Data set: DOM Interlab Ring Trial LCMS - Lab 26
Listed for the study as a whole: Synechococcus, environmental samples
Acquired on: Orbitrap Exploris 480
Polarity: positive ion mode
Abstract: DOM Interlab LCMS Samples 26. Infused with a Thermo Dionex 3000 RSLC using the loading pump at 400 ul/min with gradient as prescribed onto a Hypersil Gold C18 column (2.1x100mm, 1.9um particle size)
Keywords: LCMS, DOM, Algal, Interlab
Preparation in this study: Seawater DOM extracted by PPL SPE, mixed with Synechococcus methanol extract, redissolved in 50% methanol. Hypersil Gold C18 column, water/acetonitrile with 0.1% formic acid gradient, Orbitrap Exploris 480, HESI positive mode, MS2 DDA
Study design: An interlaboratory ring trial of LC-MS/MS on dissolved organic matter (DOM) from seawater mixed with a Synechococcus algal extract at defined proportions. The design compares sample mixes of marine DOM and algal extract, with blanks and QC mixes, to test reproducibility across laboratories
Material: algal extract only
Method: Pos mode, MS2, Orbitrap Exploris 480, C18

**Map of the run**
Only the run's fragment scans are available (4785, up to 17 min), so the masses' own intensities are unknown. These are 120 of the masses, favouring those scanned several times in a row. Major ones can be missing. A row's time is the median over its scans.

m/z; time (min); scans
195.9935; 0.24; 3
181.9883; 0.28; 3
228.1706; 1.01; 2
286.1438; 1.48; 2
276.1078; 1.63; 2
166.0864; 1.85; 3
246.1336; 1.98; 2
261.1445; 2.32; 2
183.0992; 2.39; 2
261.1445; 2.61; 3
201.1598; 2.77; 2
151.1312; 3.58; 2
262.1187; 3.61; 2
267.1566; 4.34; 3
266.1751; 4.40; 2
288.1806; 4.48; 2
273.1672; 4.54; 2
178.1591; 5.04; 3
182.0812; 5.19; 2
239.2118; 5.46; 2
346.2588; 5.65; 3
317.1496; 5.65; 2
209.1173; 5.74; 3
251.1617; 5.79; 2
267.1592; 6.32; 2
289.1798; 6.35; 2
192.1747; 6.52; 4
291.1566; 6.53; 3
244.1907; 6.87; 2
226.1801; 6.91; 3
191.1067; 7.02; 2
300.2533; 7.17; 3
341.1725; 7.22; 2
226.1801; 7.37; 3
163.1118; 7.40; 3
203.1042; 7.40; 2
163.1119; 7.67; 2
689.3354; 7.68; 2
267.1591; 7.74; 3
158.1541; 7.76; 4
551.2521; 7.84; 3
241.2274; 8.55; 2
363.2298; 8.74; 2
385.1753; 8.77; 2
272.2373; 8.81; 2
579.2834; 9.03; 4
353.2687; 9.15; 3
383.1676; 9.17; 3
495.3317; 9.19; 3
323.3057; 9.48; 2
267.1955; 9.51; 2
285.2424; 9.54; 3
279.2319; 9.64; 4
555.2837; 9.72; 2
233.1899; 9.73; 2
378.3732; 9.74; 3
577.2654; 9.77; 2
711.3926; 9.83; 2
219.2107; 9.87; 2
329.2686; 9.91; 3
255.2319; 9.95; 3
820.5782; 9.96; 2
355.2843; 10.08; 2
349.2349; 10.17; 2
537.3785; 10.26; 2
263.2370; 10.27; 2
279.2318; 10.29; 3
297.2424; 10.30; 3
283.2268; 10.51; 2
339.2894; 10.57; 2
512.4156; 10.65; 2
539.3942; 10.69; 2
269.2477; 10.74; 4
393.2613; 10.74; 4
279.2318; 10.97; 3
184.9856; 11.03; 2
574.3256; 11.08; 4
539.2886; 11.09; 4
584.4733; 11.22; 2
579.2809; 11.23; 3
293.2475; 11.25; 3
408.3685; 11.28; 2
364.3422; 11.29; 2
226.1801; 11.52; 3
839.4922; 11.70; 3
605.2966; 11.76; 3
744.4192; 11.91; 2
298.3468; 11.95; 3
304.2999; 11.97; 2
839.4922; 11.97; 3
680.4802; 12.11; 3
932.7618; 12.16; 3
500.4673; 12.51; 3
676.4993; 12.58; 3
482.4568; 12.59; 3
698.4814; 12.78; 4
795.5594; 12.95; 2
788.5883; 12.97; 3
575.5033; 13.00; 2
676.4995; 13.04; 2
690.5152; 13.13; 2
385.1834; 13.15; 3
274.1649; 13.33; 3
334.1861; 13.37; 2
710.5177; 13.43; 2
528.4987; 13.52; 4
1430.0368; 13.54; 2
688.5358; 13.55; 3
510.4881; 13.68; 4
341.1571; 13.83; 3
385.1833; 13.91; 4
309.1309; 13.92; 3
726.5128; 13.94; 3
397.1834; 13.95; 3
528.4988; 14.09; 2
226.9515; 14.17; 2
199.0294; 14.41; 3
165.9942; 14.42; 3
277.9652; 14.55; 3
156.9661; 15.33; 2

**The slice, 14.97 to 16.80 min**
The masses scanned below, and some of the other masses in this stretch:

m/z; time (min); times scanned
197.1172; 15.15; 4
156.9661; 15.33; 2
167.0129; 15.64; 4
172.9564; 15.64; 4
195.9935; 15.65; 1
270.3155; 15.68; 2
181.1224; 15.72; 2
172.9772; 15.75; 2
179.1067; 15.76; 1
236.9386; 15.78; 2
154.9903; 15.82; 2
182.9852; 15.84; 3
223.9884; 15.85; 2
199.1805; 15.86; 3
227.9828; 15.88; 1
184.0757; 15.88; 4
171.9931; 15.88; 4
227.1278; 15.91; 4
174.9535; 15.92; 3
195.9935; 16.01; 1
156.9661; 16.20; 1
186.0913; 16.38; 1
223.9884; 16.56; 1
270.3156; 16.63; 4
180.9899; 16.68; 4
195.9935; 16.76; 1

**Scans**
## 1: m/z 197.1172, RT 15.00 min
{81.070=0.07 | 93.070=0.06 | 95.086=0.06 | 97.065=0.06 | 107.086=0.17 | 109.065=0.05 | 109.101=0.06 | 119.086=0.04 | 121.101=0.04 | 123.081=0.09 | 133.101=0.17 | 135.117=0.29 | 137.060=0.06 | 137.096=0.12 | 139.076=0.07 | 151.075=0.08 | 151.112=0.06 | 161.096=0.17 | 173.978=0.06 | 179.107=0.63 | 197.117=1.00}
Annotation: [M+H]+ of C11H16O3; probably Loliolide, CC1(C)CC(O)CC2(C)OC(=O)C=C12 or a near isomer. (p = 0.79). Class: Benzofurans.
Chance of each structure for C11H16O3 [M+H]+: Loliolide, CC1(C)CC(O)CC2(C)OC(=O)C=C12, p=0.41; other, p=0.59
Annotated peaks: m/z 197.117 C11H17O3+ (precursor); m/z 179.107 C11H15O2+ (loss of H2O); m/z 161.096 C11H13O+ (loss of 2 H2O); m/z 151.112 C10H15O+ (loss of CH2O2); m/z 151.075 C9H11O2+ (loss of C2H6O); m/z 139.076 C8H11O2+ (loss of C3H6O); m/z 137.096 C9H13O+ (loss of C2H4O2); m/z 137.060 C8H9O2+ (loss of C3H8O); m/z 135.117 C10H15+ (loss of CH2O3); m/z 133.101 C10H13+ (loss of CH2O2 + H2O); m/z 123.081 C8H11O+ (loss of C3H6O2); m/z 121.101 C9H13+ (loss of C2H4O3); m/z 119.086 C9H11+ (loss of C2H6O3); m/z 109.101 C8H13+ (loss of C3H4O3); m/z 109.065 C7H9O+ (loss of C4H8O2); m/z 107.086 C8H11+ (loss of C3H6O3); m/z 97.065 C6H9O+ (loss of C5H8O2); m/z 95.086 C7H11+ (loss of C4H6O3); m/z 93.070 C7H9+ (loss of C4H8O3); m/z 81.070 C6H9+ (loss of C5H8O3)

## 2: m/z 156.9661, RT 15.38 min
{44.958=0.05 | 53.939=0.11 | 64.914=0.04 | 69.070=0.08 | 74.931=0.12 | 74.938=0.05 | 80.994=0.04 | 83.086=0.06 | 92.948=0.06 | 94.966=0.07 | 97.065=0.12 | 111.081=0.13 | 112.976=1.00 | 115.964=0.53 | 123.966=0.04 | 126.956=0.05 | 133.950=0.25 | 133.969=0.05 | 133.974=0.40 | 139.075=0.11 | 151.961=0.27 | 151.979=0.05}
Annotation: Likely inorganic or metal-containing ion. (p = 0.80)

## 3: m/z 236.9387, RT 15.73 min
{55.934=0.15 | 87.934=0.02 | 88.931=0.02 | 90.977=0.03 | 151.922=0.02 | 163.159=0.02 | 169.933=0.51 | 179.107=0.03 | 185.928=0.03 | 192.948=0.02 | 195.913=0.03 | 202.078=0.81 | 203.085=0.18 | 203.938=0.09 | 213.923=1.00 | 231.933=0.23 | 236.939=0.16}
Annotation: Likely inorganic or metal-containing ion. (p = 0.80)

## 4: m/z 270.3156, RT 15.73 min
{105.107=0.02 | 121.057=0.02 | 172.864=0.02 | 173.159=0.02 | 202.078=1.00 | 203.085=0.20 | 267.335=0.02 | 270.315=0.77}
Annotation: Tentative composition C18H40N+. Some main peaks are unassigned, so the spectrum may be mixed.

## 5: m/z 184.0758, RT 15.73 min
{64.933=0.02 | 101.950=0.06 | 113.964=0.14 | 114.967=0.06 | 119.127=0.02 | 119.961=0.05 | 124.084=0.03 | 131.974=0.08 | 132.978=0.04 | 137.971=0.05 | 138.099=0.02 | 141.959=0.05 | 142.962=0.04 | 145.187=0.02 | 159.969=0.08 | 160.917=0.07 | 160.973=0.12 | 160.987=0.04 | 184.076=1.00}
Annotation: Likely inorganic or metal-containing ion. (p = 0.80)

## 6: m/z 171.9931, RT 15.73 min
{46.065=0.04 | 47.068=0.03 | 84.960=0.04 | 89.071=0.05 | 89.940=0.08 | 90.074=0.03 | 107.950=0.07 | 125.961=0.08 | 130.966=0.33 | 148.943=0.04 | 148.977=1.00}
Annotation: Likely inorganic or metal-containing ion. (p = 0.80)

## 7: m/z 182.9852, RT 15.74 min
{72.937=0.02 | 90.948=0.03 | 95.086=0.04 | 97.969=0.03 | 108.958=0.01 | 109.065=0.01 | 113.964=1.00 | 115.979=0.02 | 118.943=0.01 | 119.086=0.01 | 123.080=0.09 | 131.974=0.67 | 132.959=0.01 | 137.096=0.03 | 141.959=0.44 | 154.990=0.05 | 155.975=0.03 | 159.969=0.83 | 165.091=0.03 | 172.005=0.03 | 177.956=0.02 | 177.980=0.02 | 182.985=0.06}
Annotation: Likely inorganic or metal-containing ion. (p = 0.80)

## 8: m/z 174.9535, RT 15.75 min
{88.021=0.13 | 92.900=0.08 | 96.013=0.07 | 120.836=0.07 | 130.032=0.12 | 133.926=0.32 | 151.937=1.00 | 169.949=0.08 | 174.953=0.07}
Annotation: Likely inorganic or metal-containing ion. (p = 0.80)

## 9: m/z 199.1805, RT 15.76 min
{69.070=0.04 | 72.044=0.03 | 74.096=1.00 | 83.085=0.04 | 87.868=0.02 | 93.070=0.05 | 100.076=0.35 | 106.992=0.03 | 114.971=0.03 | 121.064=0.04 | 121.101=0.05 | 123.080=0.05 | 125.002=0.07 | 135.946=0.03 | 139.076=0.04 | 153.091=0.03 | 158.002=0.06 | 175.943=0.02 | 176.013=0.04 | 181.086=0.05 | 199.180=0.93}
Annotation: [M+H]+ of C11H22N2O; a weak lead is 3-cyclohexyl-1,1-diethylurea, CCN(CC)C(=O)NC1CCCCC1 or something close to it. (p = 0.50). Class: Organic carbonic acids and derivatives.
Chance of each structure for C11H22N2O [M+H]+: 3-cyclohexyl-1,1-diethylurea, CCN(CC)C(=O)NC1CCCCC1, p=0.32; other, p=0.68
Annotated peaks: m/z 199.180 C11H23N2O+ (precursor); m/z 121.101 C9H13+; m/z 100.076 C5H10NO+ (loss of C6H13N); m/z 93.070 C7H9+; m/z 74.096 C4H12N+ (loss of C7H11NO)

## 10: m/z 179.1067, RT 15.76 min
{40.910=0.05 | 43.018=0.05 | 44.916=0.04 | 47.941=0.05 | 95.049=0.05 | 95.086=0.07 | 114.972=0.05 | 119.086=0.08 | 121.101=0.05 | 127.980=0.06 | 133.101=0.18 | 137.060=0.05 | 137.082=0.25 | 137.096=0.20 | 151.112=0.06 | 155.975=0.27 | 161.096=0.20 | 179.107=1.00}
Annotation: Composition C11H15O2+; not identified further. (p = 0.99).
Annotated peaks: m/z 179.107 C11H15O2+ (precursor); m/z 161.096 C11H13O+ (loss of H2O); m/z 151.112 C10H15O+ (loss of CO); m/z 137.096 C9H13O+ (loss of C2H2O); m/z 137.060 C8H9O2+ (loss of C3H6); m/z 133.101 C10H13+ (loss of CH2O2); m/z 121.101 C9H13+ (loss of C2H2O2); m/z 119.086 C9H11+ (loss of C2H4O2); m/z 95.086 C7H11+ (loss of C4H4O2); m/z 95.049 C6H7O+ (loss of C5H8O); m/z 43.018 C2H3O+ (loss of C9H12O)

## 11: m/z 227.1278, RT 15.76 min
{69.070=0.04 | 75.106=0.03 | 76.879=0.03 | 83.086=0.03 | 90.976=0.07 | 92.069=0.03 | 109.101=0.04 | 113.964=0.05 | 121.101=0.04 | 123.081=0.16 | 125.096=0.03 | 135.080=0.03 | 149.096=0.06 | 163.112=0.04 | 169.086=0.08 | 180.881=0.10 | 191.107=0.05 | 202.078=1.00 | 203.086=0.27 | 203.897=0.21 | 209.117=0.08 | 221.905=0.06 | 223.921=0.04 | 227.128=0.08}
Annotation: Likely formula C12H18O4 ([M+H]+, ion C12H19O4+). Some main peaks are unassigned, so the spectrum may be mixed.

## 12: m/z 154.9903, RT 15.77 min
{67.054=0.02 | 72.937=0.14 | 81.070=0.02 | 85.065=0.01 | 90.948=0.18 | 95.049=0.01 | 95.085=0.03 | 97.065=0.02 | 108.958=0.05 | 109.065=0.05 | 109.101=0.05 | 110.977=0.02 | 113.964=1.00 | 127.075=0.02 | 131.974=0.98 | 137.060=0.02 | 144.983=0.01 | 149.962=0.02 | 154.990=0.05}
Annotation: Likely inorganic or metal-containing ion. (p = 0.80)

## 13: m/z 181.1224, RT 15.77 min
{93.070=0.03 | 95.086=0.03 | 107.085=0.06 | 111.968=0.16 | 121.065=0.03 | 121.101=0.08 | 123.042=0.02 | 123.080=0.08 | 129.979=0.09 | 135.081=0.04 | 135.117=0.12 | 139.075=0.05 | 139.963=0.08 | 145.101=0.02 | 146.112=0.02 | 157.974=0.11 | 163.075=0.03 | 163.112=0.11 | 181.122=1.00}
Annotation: Likely formula C11H16O2 ([M+H]+, ion C11H17O2+). (p = 0.75).
Chance of each structure for C11H16O2 [M+H]+: Dihydroactinidiolide, CC1(C)CCCC2(C)OC(=O)C=C12, p=0.23; other, p=0.77
Annotated peaks: m/z 181.122 C11H17O2+ (precursor); m/z 163.112 C11H15O+ (loss of H2O); m/z 145.101 C11H13+ (loss of 2 H2O); m/z 139.075 C8H11O2+ (loss of C3H6); m/z 135.117 C10H15+ (loss of CH2O2); m/z 135.081 C9H11O+ (loss of C2H6O); m/z 123.080 C8H11O+ (loss of C3H6O); m/z 121.101 C9H13+ (loss of C2H4O2); m/z 121.065 C8H9O+ (loss of C3H8O); m/z 107.085 C8H11+ (loss of C3H6O2); m/z 95.086 C7H11+ (loss of C4H6O2); m/z 93.070 C7H9+ (loss of C4H8O2)

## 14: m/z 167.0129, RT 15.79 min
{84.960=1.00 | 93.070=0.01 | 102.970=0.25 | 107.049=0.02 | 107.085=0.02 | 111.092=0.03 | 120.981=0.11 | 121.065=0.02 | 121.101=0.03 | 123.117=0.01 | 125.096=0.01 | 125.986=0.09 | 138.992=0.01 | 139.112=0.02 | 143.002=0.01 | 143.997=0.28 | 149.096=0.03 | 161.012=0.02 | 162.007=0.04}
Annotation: Likely inorganic or metal-containing ion. (p = 0.80)

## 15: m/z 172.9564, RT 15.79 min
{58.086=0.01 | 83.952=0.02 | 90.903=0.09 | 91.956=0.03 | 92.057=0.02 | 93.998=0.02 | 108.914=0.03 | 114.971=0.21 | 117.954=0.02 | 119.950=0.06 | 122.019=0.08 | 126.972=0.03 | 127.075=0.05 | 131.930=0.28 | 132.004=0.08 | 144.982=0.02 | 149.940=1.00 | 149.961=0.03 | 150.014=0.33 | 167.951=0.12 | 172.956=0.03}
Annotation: Likely inorganic or metal-containing ion. (p = 0.80)

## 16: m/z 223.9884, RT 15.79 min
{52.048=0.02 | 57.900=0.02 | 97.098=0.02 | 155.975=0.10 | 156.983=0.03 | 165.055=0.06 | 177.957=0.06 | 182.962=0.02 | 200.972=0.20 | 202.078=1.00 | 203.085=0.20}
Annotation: Likely metal adduct ion. (p = 0.80)

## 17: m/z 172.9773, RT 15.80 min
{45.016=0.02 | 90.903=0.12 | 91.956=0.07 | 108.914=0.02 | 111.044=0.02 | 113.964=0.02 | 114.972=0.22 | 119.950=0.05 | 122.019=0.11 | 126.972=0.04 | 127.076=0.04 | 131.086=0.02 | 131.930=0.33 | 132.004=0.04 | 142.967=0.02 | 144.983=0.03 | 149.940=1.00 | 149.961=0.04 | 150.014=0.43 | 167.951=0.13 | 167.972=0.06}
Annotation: Likely inorganic or metal-containing ion. (p = 0.80)

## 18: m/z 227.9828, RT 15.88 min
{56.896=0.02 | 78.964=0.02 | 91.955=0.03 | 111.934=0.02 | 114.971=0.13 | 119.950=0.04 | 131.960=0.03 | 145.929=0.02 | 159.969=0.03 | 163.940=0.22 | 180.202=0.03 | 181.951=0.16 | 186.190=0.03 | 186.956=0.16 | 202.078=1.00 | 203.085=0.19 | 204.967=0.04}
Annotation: Likely inorganic or metal-containing ion. (p = 0.80)

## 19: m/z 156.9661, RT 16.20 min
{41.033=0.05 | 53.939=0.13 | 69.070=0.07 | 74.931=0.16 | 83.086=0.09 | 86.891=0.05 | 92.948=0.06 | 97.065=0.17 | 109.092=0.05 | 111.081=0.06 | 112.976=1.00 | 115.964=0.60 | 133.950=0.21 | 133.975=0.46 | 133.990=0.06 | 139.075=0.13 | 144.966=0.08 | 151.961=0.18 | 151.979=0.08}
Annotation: Likely inorganic or metal-containing ion. (p = 0.80)

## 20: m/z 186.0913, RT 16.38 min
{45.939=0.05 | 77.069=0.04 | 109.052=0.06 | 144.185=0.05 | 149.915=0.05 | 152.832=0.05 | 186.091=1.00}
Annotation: Likely formula C12H11NO ([M+H]+, ion C12H12NO+).

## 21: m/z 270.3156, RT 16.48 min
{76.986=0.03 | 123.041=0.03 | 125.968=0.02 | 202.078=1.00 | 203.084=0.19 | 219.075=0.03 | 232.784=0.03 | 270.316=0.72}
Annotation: Tentative composition C18H40N+. Some main peaks are unassigned, so the spectrum may be mixed.

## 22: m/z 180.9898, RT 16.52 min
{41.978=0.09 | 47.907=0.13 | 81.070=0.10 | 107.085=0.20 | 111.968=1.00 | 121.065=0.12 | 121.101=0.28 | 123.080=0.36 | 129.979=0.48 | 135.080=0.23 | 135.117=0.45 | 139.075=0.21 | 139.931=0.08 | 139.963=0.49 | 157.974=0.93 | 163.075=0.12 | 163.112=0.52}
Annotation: No confident match or formula.

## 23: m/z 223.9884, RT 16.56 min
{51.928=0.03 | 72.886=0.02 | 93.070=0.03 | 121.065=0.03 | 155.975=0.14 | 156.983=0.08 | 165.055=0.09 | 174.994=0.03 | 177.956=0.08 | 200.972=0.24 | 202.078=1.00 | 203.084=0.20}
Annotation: Likely metal adduct ion. (p = 0.80)

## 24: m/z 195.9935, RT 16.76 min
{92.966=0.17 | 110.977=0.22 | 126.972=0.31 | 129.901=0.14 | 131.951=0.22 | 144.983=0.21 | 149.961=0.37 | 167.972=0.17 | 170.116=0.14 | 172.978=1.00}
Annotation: Likely inorganic or metal-containing ion. (p = 0.80)

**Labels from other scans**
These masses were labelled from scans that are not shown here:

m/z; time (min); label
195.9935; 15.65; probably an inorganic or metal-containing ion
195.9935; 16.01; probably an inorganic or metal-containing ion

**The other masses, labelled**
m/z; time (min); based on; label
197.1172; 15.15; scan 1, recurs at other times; likely Loliolide or an isomer, C11H16O3 [M+H]+ (perhaps background, or a peak's tail)
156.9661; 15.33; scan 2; probably an inorganic or metal-containing ion
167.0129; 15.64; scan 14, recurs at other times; probably an inorganic or metal-containing ion (perhaps background, or a peak's tail)
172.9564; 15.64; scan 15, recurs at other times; probably an inorganic or metal-containing ion (perhaps background, or a peak's tail)
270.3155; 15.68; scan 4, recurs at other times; tentatively C18H40N+ (the spectrum may be mixed) (perhaps background, or a peak's tail)
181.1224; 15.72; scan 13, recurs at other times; probably C11H16O2 [M+H]+ (perhaps background, or a peak's tail)
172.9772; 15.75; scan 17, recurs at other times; probably an inorganic or metal-containing ion (perhaps background, or a peak's tail)
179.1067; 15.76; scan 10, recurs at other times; C11H15O2+ (perhaps background, or a peak's tail)
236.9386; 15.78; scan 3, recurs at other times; probably an inorganic or metal-containing ion (perhaps background, or a peak's tail)
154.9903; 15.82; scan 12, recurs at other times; probably an inorganic or metal-containing ion (perhaps background, or a peak's tail)
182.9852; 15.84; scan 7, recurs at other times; probably an inorganic or metal-containing ion (perhaps background, or a peak's tail)
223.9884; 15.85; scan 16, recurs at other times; probably a metal adduct ion (perhaps background, or a peak's tail)
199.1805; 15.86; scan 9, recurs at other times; tentatively 3-cyclohexyl-1,1-diethylurea or an isomer, C11H22N2O [M+H]+ (perhaps background, or a peak's tail)
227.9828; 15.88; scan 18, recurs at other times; probably an inorganic or metal-containing ion (perhaps background, or a peak's tail)
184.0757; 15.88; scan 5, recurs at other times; probably an inorganic or metal-containing ion (perhaps background, or a peak's tail)
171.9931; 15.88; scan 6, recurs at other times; probably an inorganic or metal-containing ion (perhaps background, or a peak's tail)
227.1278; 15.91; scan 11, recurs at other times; probably C12H18O4 [M+H]+ (the spectrum may be mixed) (perhaps background, or a peak's tail)
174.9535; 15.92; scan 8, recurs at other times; probably an inorganic or metal-containing ion (perhaps background, or a peak's tail)
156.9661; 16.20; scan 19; probably an inorganic or metal-containing ion
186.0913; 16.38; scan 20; probably C12H11NO [M+H]+
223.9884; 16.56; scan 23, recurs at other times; probably a metal adduct ion (perhaps background, or a peak's tail)
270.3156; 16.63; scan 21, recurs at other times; tentatively C18H40N+ (the spectrum may be mixed) (perhaps background, or a peak's tail)
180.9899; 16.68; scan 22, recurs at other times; unknown (perhaps background, or a peak's tail)
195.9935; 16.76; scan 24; probably an inorganic or metal-containing ion